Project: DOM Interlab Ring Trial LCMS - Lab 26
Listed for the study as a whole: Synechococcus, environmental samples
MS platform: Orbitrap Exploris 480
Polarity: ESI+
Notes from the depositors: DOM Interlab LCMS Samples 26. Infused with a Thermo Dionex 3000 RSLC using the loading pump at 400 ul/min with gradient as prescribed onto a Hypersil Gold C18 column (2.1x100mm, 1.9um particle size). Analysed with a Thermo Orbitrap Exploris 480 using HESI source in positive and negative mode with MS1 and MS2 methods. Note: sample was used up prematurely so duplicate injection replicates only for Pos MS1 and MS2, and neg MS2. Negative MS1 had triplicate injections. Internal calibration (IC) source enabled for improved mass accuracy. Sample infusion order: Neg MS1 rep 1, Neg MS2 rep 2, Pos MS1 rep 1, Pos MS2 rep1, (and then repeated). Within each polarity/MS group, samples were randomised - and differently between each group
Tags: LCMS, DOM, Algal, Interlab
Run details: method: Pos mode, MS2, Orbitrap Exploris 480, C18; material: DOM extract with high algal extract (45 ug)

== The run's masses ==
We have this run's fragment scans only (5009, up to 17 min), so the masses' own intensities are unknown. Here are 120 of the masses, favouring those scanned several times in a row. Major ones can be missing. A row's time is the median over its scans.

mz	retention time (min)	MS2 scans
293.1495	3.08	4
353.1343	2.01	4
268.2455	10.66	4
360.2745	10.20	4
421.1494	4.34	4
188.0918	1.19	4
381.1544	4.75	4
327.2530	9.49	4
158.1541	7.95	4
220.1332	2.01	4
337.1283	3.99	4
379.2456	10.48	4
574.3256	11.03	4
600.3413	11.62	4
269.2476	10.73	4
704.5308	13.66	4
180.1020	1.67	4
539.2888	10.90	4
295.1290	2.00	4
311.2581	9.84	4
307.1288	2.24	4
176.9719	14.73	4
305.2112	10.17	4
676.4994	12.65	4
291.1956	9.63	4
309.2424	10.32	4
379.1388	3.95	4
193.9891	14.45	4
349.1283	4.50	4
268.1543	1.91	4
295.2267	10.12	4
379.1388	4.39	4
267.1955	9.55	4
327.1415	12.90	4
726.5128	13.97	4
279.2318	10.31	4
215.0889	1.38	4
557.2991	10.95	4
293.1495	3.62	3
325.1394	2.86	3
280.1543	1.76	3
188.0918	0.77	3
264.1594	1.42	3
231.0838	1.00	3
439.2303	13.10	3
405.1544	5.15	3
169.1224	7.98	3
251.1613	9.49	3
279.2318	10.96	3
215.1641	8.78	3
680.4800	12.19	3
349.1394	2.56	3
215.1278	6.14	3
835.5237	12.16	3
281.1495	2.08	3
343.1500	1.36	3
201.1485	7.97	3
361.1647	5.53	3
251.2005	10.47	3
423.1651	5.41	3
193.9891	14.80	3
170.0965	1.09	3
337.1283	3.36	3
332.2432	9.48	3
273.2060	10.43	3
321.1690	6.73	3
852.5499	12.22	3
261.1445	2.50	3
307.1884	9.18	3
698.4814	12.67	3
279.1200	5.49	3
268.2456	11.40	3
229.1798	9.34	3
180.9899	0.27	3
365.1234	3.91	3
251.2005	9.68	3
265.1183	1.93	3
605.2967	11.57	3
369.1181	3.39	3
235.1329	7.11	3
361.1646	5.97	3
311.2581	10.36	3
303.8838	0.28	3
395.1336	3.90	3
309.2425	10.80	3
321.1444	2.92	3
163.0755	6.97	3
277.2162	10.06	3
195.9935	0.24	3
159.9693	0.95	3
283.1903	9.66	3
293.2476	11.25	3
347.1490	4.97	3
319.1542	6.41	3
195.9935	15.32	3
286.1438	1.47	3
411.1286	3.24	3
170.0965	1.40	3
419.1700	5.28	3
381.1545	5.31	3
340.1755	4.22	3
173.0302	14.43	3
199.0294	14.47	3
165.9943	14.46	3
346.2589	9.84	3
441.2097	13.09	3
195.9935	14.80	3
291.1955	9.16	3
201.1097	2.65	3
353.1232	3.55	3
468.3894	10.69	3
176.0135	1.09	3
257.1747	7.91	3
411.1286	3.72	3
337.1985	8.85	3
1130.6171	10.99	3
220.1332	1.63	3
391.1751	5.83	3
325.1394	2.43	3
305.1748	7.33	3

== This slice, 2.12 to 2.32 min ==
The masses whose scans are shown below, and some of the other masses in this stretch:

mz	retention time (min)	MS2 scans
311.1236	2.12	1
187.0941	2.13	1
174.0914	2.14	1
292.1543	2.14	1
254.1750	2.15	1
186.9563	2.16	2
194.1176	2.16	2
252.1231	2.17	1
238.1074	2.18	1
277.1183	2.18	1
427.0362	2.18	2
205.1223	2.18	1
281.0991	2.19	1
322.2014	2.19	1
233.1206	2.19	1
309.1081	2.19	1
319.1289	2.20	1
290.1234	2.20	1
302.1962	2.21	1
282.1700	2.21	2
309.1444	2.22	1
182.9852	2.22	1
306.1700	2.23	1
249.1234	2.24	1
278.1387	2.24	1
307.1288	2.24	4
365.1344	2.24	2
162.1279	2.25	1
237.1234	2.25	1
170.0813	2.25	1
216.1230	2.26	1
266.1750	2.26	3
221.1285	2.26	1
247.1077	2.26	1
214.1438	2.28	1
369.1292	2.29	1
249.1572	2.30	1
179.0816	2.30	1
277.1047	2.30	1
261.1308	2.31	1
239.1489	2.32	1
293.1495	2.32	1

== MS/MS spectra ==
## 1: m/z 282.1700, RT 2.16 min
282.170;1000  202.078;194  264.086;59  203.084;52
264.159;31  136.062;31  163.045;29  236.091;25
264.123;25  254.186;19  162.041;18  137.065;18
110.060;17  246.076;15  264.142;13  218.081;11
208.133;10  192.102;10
Tentative composition C15H24NO4+. The call may need more than this one scan.

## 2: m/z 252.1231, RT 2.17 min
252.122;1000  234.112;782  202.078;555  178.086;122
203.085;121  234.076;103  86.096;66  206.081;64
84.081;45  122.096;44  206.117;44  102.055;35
Likely formula C13H17NO4 ([M+H]+, ion C13H18NO4+). (p = 0.93).
Fragment ions: 252.122 = precursor; 234.112 = C13H16NO3+ (loss of H2O); 206.117 = C12H16NO2+ (loss of CH2O2); 206.081 = C11H12NO3+ (loss of C2H6O); 178.086 = C10H12NO2+ (loss of C3H6O2); 122.096 = C8H12N+ (loss of C5H6O4); 102.055 = C4H8NO2+ (loss of C9H10O2); 86.096 = C5H12N+ (loss of C8H6O4); 84.081 = C5H10N+ (loss of C8H8O4)

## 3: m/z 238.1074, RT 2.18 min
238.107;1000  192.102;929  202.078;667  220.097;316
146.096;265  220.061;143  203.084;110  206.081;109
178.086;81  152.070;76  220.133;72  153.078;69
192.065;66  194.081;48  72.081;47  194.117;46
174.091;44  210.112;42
Likely formula C12H15NO4 ([M+H]+, ion C12H16NO4+). (p = 0.93). Likely class: Carboxylic acids and derivatives.
Fragment ions: 238.107 = precursor; 220.097 = C12H14NO3+ (loss of H2O); 210.112 = C11H16NO3+ (loss of CO); 206.081 = C11H12NO3+ (loss of CH4O); 194.117 = C11H16NO2+ (loss of CO2); 194.081 = C10H12NO3+ (loss of C2H4O); 192.102 = C11H14NO2+ (loss of CH2O2); 192.065 = C10H10NO3+ (loss of C2H6O); 178.086 = C10H12NO2+ (loss of C2H4O2); 174.091 = C11H12NO+ (loss of CH2O2 + H2O); 152.070 = C8H10NO2+ (loss of C4H6O2); 146.096 = C10H12N+ (loss of C2H4O4); 72.081 = C4H10N+ (loss of C8H6O4)

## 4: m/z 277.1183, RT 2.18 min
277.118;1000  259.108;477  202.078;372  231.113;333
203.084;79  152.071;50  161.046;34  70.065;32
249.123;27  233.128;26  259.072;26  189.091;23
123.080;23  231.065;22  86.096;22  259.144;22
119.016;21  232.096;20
Tentative composition C14H17N2O4+. (p = 0.50).
Fragment ions: 277.118 = precursor; 259.108 = C14H15N2O3+ (loss of H2O); 249.123 = C13H17N2O3+ (loss of CO); 233.128 = C13H17N2O2+ (loss of CO2); 232.096 = C13H14NO3+ (loss of CH3NO); 231.113 = C13H15N2O2+ (loss of CH2O2); 231.065 = C13H11O4+ (loss of CH6N2); 189.091 = C12H13O2+ (loss of C2H4N2O2); 152.071 = C8H10NO2+ (loss of C6H7NO2); 86.096 = C5H12N+ (loss of C9H5NO4); 70.065 = C4H8N+

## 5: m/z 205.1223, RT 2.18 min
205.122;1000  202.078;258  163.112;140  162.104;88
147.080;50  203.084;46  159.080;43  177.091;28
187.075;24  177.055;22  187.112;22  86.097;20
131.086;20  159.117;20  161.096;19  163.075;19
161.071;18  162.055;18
The ion is C13H17O2+. (p = 0.98).
Fragment ions: 205.122 = precursor; 187.112 = C13H15O+ (loss of H2O); 177.091 = C11H13O2+ (loss of C2H4); 163.112 = C11H15O+ (loss of C2H2O); 163.075 = C10H11O2+ (loss of C3H6); 162.104 = C11H14O+•; 161.096 = C11H13O+ (loss of C2H4O); 159.117 = C12H15+ (loss of CH2O2); 159.080 = C11H11O+ (loss of C2H6O); 147.080 = C10H11O+ (loss of C3H6O); 131.086 = C10H11+ (loss of C3H6O2)

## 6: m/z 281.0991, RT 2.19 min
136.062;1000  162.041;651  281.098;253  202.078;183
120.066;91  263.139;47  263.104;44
Tentatively 3-hydroxy-2-(7H-purin-6-ylcarbamoylamino)butanoic acid, CC(O)C(NC(=O)Nc1ncnc2nc[nH]c12)C(=O)O (C10H12N6O4, [M+H]+). (p = 0.64).
Fragment ions: 281.098 = precursor; 162.041 = C6H4N5O+ (loss of C4H9NO3); 136.062 = C5H6N5+ (loss of C5H7NO4); 120.066 = C4H10NO3+ (loss of C6H3N5O)
Ranked candidates for C10H12N6O4 [M+H]+: 3-hydroxy-2-(7H-purin-6-ylcarbamoylamino)butanoic acid, CC(O)C(NC(=O)Nc1ncnc2nc[nH]c12)C(=O)O: 0.64; other: 0.36

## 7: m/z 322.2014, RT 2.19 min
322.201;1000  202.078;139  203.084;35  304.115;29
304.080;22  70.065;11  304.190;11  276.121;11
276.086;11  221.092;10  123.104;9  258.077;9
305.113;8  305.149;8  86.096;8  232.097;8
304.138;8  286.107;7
Tentative composition C18H28NO4+. The call may need more than this one scan.

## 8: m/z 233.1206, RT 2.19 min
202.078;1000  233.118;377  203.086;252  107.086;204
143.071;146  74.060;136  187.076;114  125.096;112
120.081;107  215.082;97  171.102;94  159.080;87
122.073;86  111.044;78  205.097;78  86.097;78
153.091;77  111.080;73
Small ions: 171.102 C9H15O3+, 143.071 C7H11O3+, 125.096 C8H13O+, 111.080 C7H11O+, 74.060 C3H8NO+.

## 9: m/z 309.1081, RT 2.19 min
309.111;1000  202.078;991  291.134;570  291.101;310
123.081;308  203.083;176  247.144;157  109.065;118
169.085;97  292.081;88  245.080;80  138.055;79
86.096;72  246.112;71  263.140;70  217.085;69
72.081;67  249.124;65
Tentative composition C14H17N2O6+. The call may need more than this one scan.

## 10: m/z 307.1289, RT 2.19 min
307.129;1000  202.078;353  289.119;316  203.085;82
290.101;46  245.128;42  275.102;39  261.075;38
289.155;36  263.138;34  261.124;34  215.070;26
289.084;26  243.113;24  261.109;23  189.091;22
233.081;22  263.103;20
Tentative composition C15H19N2O5+. Another ion of the same compound would help confirm this. (p = 0.74).
Fragment ions: 307.129 = precursor; 290.101 = C15H16NO5+ (loss of NH3); 289.119 = C15H17N2O4+ (loss of H2O); 275.102 = C14H15N2O4+ (loss of CH4O); 263.138 = C14H19N2O3+ (loss of CO2); 263.103 = C13H15N2O4+ (loss of C2H4O); 261.124 = C14H17N2O3+ (loss of CH2O2); 261.075 = C14H13O5+ (loss of CH6N2); 245.128 = C14H17N2O2+ (loss of CH2O3); 243.113 = C14H15N2O2+ (loss of CH2O2 + H2O); 233.081 = C13H13O4+ (loss of C2H6N2O); 215.070 = C13H11O3+ (loss of C2H8N2O2); 189.091 = C12H13O2+ (loss of C3H6N2O3)

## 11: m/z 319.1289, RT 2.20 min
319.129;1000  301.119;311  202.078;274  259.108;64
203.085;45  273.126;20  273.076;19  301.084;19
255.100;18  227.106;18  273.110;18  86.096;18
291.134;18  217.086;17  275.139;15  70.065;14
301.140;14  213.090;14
Likely formula C16H18N2O5 ([M+H]+, ion C16H19N2O5+). (p = 0.76).
Fragment ions: 319.129 = precursor; 301.119 = C16H17N2O4+ (loss of H2O); 291.134 = C15H19N2O4+ (loss of CO); 275.139 = C15H19N2O3+ (loss of CO2); 273.076 = C15H13O5+ (loss of CH6N2); 259.108 = C14H15N2O3+ (loss of C2H4O2); 227.106 = C15H15O2+ (loss of CH4N2O3); 217.086 = C13H13O3+ (loss of C3H6N2O2); 86.096 = C5H12N+; 70.065 = C4H8N+

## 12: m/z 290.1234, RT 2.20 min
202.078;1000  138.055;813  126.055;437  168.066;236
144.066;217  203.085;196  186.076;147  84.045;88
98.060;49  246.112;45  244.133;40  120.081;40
Likely formula C12H19NO7 ([M+H]+, ion C12H20NO7+). (p = 0.76).
Fragment ions: 186.076 = C8H12NO4+ (loss of C4H8O3); 168.066 = C8H10NO3+ (loss of C4H10O4); 144.066 = C6H10NO3+ (loss of C6H10O4); 138.055 = C7H8NO2+ (loss of C5H12O5); 126.055 = C6H8NO2+ (loss of C6H12O5); 120.081 = C8H10N+ (loss of C4H10O7); 98.060 = C5H8NO+ (loss of C7H12O6); 84.045 = C4H6NO+
Ranked candidates for C12H19NO7 [M+H]+: CC(=O)N(C(=O)C1CC1)C1C(O)OC(CO)C(O)C1O (in silico): 0.09; C=C(C)C(=O)OC1OC(CO)C(O)C(O)C1NC(C)=O: 0.07; C=C(C)C(=O)OCC1OC(O)C(NC(C)=O)C(O)C1O: 0.04; other: 0.80

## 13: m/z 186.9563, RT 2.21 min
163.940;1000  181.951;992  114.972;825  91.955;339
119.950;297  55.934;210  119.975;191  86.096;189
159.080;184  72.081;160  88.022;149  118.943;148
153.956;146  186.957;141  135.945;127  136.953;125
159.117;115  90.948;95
Reads as inorganic or metal-containing ion. (p = 0.80)

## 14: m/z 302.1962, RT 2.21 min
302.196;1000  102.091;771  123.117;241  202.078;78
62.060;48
Tentatively CC1(C)CC(OC(=O)CCC(=O)O)CC(C)(C)N1CCO (C15H27NO5, [M+H]+). (p = 0.64).
Fragment ions: 302.196 = precursor; 123.117 = C9H15+ (loss of C6H13NO5); 102.091 = C5H12NO+; 62.060 = C2H8NO+
Ranked candidates for C15H27NO5 [M+H]+: CC1(C)CC(OC(=O)CCC(=O)O)CC(C)(C)N1CCO: 0.64; CC1(C)CC(O)CC(C)(C)N1CCOC(=O)CCC(=O)O: 0.05; CCON1C(C)(C)CC(OC(=O)CCC(=O)O)CC1(C)C: 0.04; CC(O)N1C(C)(C)CC(OC(=O)CCC(=O)O)CC1(C)C: 0.03; other: 0.24

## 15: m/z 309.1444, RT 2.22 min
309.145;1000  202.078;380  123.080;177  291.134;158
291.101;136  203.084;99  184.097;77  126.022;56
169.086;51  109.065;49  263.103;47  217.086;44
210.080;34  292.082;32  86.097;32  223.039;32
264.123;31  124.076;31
Tentative composition C15H21N2O5+. The call may need more than this one scan. (p = 0.74).
Fragment ions: 309.145 = precursor; 291.134 = C15H19N2O4+ (loss of H2O); 264.123 = C14H18NO4+ (loss of CH3NO); 263.103 = C13H15N2O4+ (loss of C2H6O); 217.086 = C13H13O3+ (loss of C2H8N2O2); 184.097 = C9H14NO3+ (loss of C6H7NO2); 169.086 = C9H13O3+ (loss of C6H8N2O2); 124.076 = C7H10NO+ (loss of C8H11NO4); 109.065 = C7H9O+; 86.097 = C5H12N+

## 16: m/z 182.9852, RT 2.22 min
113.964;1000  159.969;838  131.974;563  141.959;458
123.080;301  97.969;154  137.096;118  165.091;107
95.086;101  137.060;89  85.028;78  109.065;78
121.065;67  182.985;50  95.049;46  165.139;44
Reads as inorganic or metal-containing ion. This scan alone may not settle the call. (p = 0.78)

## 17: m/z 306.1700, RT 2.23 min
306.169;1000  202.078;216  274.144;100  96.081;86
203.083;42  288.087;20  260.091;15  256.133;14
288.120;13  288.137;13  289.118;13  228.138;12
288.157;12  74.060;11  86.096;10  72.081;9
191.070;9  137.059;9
Likely formula C17H23NO4 ([M+H]+, ion C17H24NO4+). (p = 0.83).
Fragment ions: 306.169 = precursor; 274.144 = C16H20NO3+ (loss of CH4O); 256.133 = C16H18NO2+; 228.138 = C15H18NO+ (loss of C2H6O3); 191.070 = C11H11O3+ (loss of C6H13NO); 137.059 = C8H9O2+ (loss of C9H15NO2); 96.081 = C6H10N+; 86.096 = C5H12N+; 74.060 = C3H8NO+; 72.081 = C4H10N+

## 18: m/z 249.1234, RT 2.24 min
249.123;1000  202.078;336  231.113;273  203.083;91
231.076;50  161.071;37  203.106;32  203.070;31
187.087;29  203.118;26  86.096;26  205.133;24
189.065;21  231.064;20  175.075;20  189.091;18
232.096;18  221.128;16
Tentative composition C13H17N2O3+.

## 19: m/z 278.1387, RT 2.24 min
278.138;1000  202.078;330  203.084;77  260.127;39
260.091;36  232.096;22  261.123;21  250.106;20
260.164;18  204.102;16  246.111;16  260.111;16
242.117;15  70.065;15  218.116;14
Tentative composition C15H20NO4+. The call may need more than this one scan.

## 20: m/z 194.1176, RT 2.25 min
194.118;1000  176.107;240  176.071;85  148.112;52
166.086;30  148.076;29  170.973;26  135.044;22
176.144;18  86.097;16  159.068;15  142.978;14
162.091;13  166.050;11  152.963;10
Likely formula C11H15NO2 ([M+H]+, ion C11H16NO2+). (p = 0.89).
Fragment ions: 194.118 = precursor; 176.107 = C11H14NO+ (loss of H2O); 166.086 = C9H12NO2+ (loss of C2H4); 162.091 = C10H12NO+ (loss of CH4O); 148.112 = C10H14N+ (loss of CH2O2); 148.076 = C9H10NO+ (loss of C2H6O); 135.044 = C8H7O2+ (loss of C3H9N); 86.097 = C5H12N+ (loss of C6H4O2)

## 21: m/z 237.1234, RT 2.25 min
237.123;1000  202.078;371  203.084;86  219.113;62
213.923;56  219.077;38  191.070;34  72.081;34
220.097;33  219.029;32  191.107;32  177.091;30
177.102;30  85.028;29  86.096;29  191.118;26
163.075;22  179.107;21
Likely formula C12H16N2O3 ([M+H]+, ion C12H17N2O3+).

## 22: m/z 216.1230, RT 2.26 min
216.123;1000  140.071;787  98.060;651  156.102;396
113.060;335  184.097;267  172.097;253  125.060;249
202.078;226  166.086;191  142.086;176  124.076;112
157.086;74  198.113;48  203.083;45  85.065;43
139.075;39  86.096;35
The ion is C10H18NO4+. (p = 1.00).
Fragment ions: 216.123 = precursor; 198.113 = C10H16NO3+ (loss of H2O); 184.097 = C9H14NO3+ (loss of CH4O); 172.097 = C8H14NO3+ (loss of C2H4O); 166.086 = C9H12NO2+; 157.086 = C8H13O3+ (loss of C2H5NO); 156.102 = C8H14NO2+ (loss of C2H4O2); 142.086 = C7H12NO2+ (loss of C3H6O2); 140.071 = C7H10NO2+ (loss of C3H8O2); 139.075 = C8H11O2+ (loss of C2H7NO2); 125.060 = C7H9O2+ (loss of C3H9NO2); 124.076 = C7H10NO+ (loss of C3H8O3); 113.060 = C6H9O2+ (loss of C4H9NO2); 98.060 = C5H8NO+ (loss of C5H10O3); 86.096 = C5H12N+ (loss of C5H6O4); 85.065 = C5H9O+ (loss of C5H9NO3)

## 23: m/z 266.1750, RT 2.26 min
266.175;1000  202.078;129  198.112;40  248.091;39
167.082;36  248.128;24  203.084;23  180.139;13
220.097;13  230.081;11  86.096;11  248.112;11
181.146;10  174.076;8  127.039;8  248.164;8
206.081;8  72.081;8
Tentative composition C15H24NO3+. The call may need more than this one scan.

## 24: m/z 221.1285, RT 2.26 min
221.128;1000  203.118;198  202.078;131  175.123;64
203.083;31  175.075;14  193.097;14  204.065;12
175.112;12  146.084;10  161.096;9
Likely formula C12H16N2O2 ([M+H]+, ion C12H17N2O2+). (p = 0.76).
Fragment ions: 221.128 = precursor; 203.118 = C12H15N2O+ (loss of H2O); 193.097 = C10H13N2O2+ (loss of C2H4); 175.123 = C11H15N2+ (loss of CH2O2); 175.075 = C11H11O2+ (loss of CH6N2); 161.096 = C11H13O+ (loss of CH4N2O)

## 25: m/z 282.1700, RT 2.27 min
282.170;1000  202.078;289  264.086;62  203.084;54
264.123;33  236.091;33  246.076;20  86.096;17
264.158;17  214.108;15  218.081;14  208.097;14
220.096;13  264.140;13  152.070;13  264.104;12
Tentative composition C15H24NO4+. The call may need more than this one scan.

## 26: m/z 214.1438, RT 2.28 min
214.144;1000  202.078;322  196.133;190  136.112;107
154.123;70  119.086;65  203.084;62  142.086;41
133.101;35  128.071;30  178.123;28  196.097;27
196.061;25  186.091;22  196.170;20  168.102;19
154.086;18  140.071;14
Likely formula C11H19NO3 ([M+H]+, ion C11H20NO3+). (p = 0.85).
Fragment ions: 214.144 = precursor; 196.133 = C11H18NO2+ (loss of H2O); 178.123 = C11H16NO+ (loss of 2 H2O); 168.102 = C9H14NO2+ (loss of C2H6O); 154.123 = C9H16NO+ (loss of C2H4O2); 154.086 = C8H12NO2+ (loss of C3H8O); 142.086 = C7H12NO2+ (loss of C4H8O); 140.071 = C7H10NO2+ (loss of C4H10O); 136.112 = C9H14N+ (loss of C2H6O3); 133.101 = C10H13+; 128.071 = C6H10NO2+ (loss of C5H10O); 119.086 = C9H11+

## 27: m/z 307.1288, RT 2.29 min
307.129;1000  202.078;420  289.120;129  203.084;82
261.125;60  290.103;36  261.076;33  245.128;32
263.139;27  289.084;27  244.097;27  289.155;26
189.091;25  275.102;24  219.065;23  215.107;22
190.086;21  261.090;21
Tentative composition C15H19N2O5+. Another ion of the same compound would help confirm this.

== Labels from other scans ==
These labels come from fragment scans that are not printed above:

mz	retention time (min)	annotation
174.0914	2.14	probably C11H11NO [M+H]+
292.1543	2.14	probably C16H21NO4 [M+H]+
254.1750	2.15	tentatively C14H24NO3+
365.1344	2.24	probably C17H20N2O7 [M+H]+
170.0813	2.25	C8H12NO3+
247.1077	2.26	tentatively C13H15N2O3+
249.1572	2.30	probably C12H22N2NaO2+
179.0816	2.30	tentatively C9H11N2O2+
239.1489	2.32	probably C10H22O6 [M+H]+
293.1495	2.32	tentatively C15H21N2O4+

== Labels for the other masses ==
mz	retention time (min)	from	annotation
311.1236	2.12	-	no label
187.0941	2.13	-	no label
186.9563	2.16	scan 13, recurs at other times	probably an inorganic or metal-containing ion (perhaps background, or a peak's tail)
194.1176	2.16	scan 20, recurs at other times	probably C11H15NO2 [M+H]+ (perhaps background, or a peak's tail)
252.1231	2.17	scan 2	probably C13H17NO4 [M+H]+
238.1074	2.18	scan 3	probably C12H15NO4 [M+H]+
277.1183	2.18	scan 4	tentatively C14H17N2O4+
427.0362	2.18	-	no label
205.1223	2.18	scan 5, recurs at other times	C13H17O2+ (perhaps background, or a peak's tail)
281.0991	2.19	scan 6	tentatively 3-hydroxy-2-(7H-purin-6-ylcarbamoylamino)butanoic acid, C10H12N6O4 [M+H]+
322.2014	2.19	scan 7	tentatively C18H28NO4+
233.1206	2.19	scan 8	no label
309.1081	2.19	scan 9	tentatively C14H17N2O6+
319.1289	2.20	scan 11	probably C16H18N2O5 [M+H]+
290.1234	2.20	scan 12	probably C12H19NO7 [M+H]+
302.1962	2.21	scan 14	tentatively CC1(C)CC(OC(=O)CCC(=O)O)CC(C)(C)N1CCO, C15H27NO5 [M+H]+, usually a lab contaminant
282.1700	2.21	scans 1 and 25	tentatively C15H24NO4+
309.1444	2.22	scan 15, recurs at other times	tentatively C15H21N2O5+ (perhaps background, or a peak's tail)
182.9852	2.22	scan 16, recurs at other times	probably an inorganic or metal-containing ion (perhaps background, or a peak's tail)
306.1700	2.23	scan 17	probably C17H23NO4 [M+H]+
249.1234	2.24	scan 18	tentatively C13H17N2O3+
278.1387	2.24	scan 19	tentatively C15H20NO4+
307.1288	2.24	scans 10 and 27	tentatively C15H19N2O5+
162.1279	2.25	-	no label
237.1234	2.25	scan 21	probably C12H16N2O3 [M+H]+
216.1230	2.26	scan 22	C10H18NO4+
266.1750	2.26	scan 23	tentatively C15H24NO3+
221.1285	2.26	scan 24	probably C12H16N2O2 [M+H]+
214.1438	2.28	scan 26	probably C11H19NO3 [M+H]+
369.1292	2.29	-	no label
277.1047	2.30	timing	probably [M+K]+ of the molecule that gives 239.1489 (C10H22O6)
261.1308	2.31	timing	probably [M+Na]+ of the molecule that gives 239.1489 (C10H22O6)

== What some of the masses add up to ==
- At 2.32 min, 3 masses probably come from one molecule, C10H22O6: 239.1489 [M+H]+, 261.1308 [M+Na]+ and 277.1047 [M+K]+.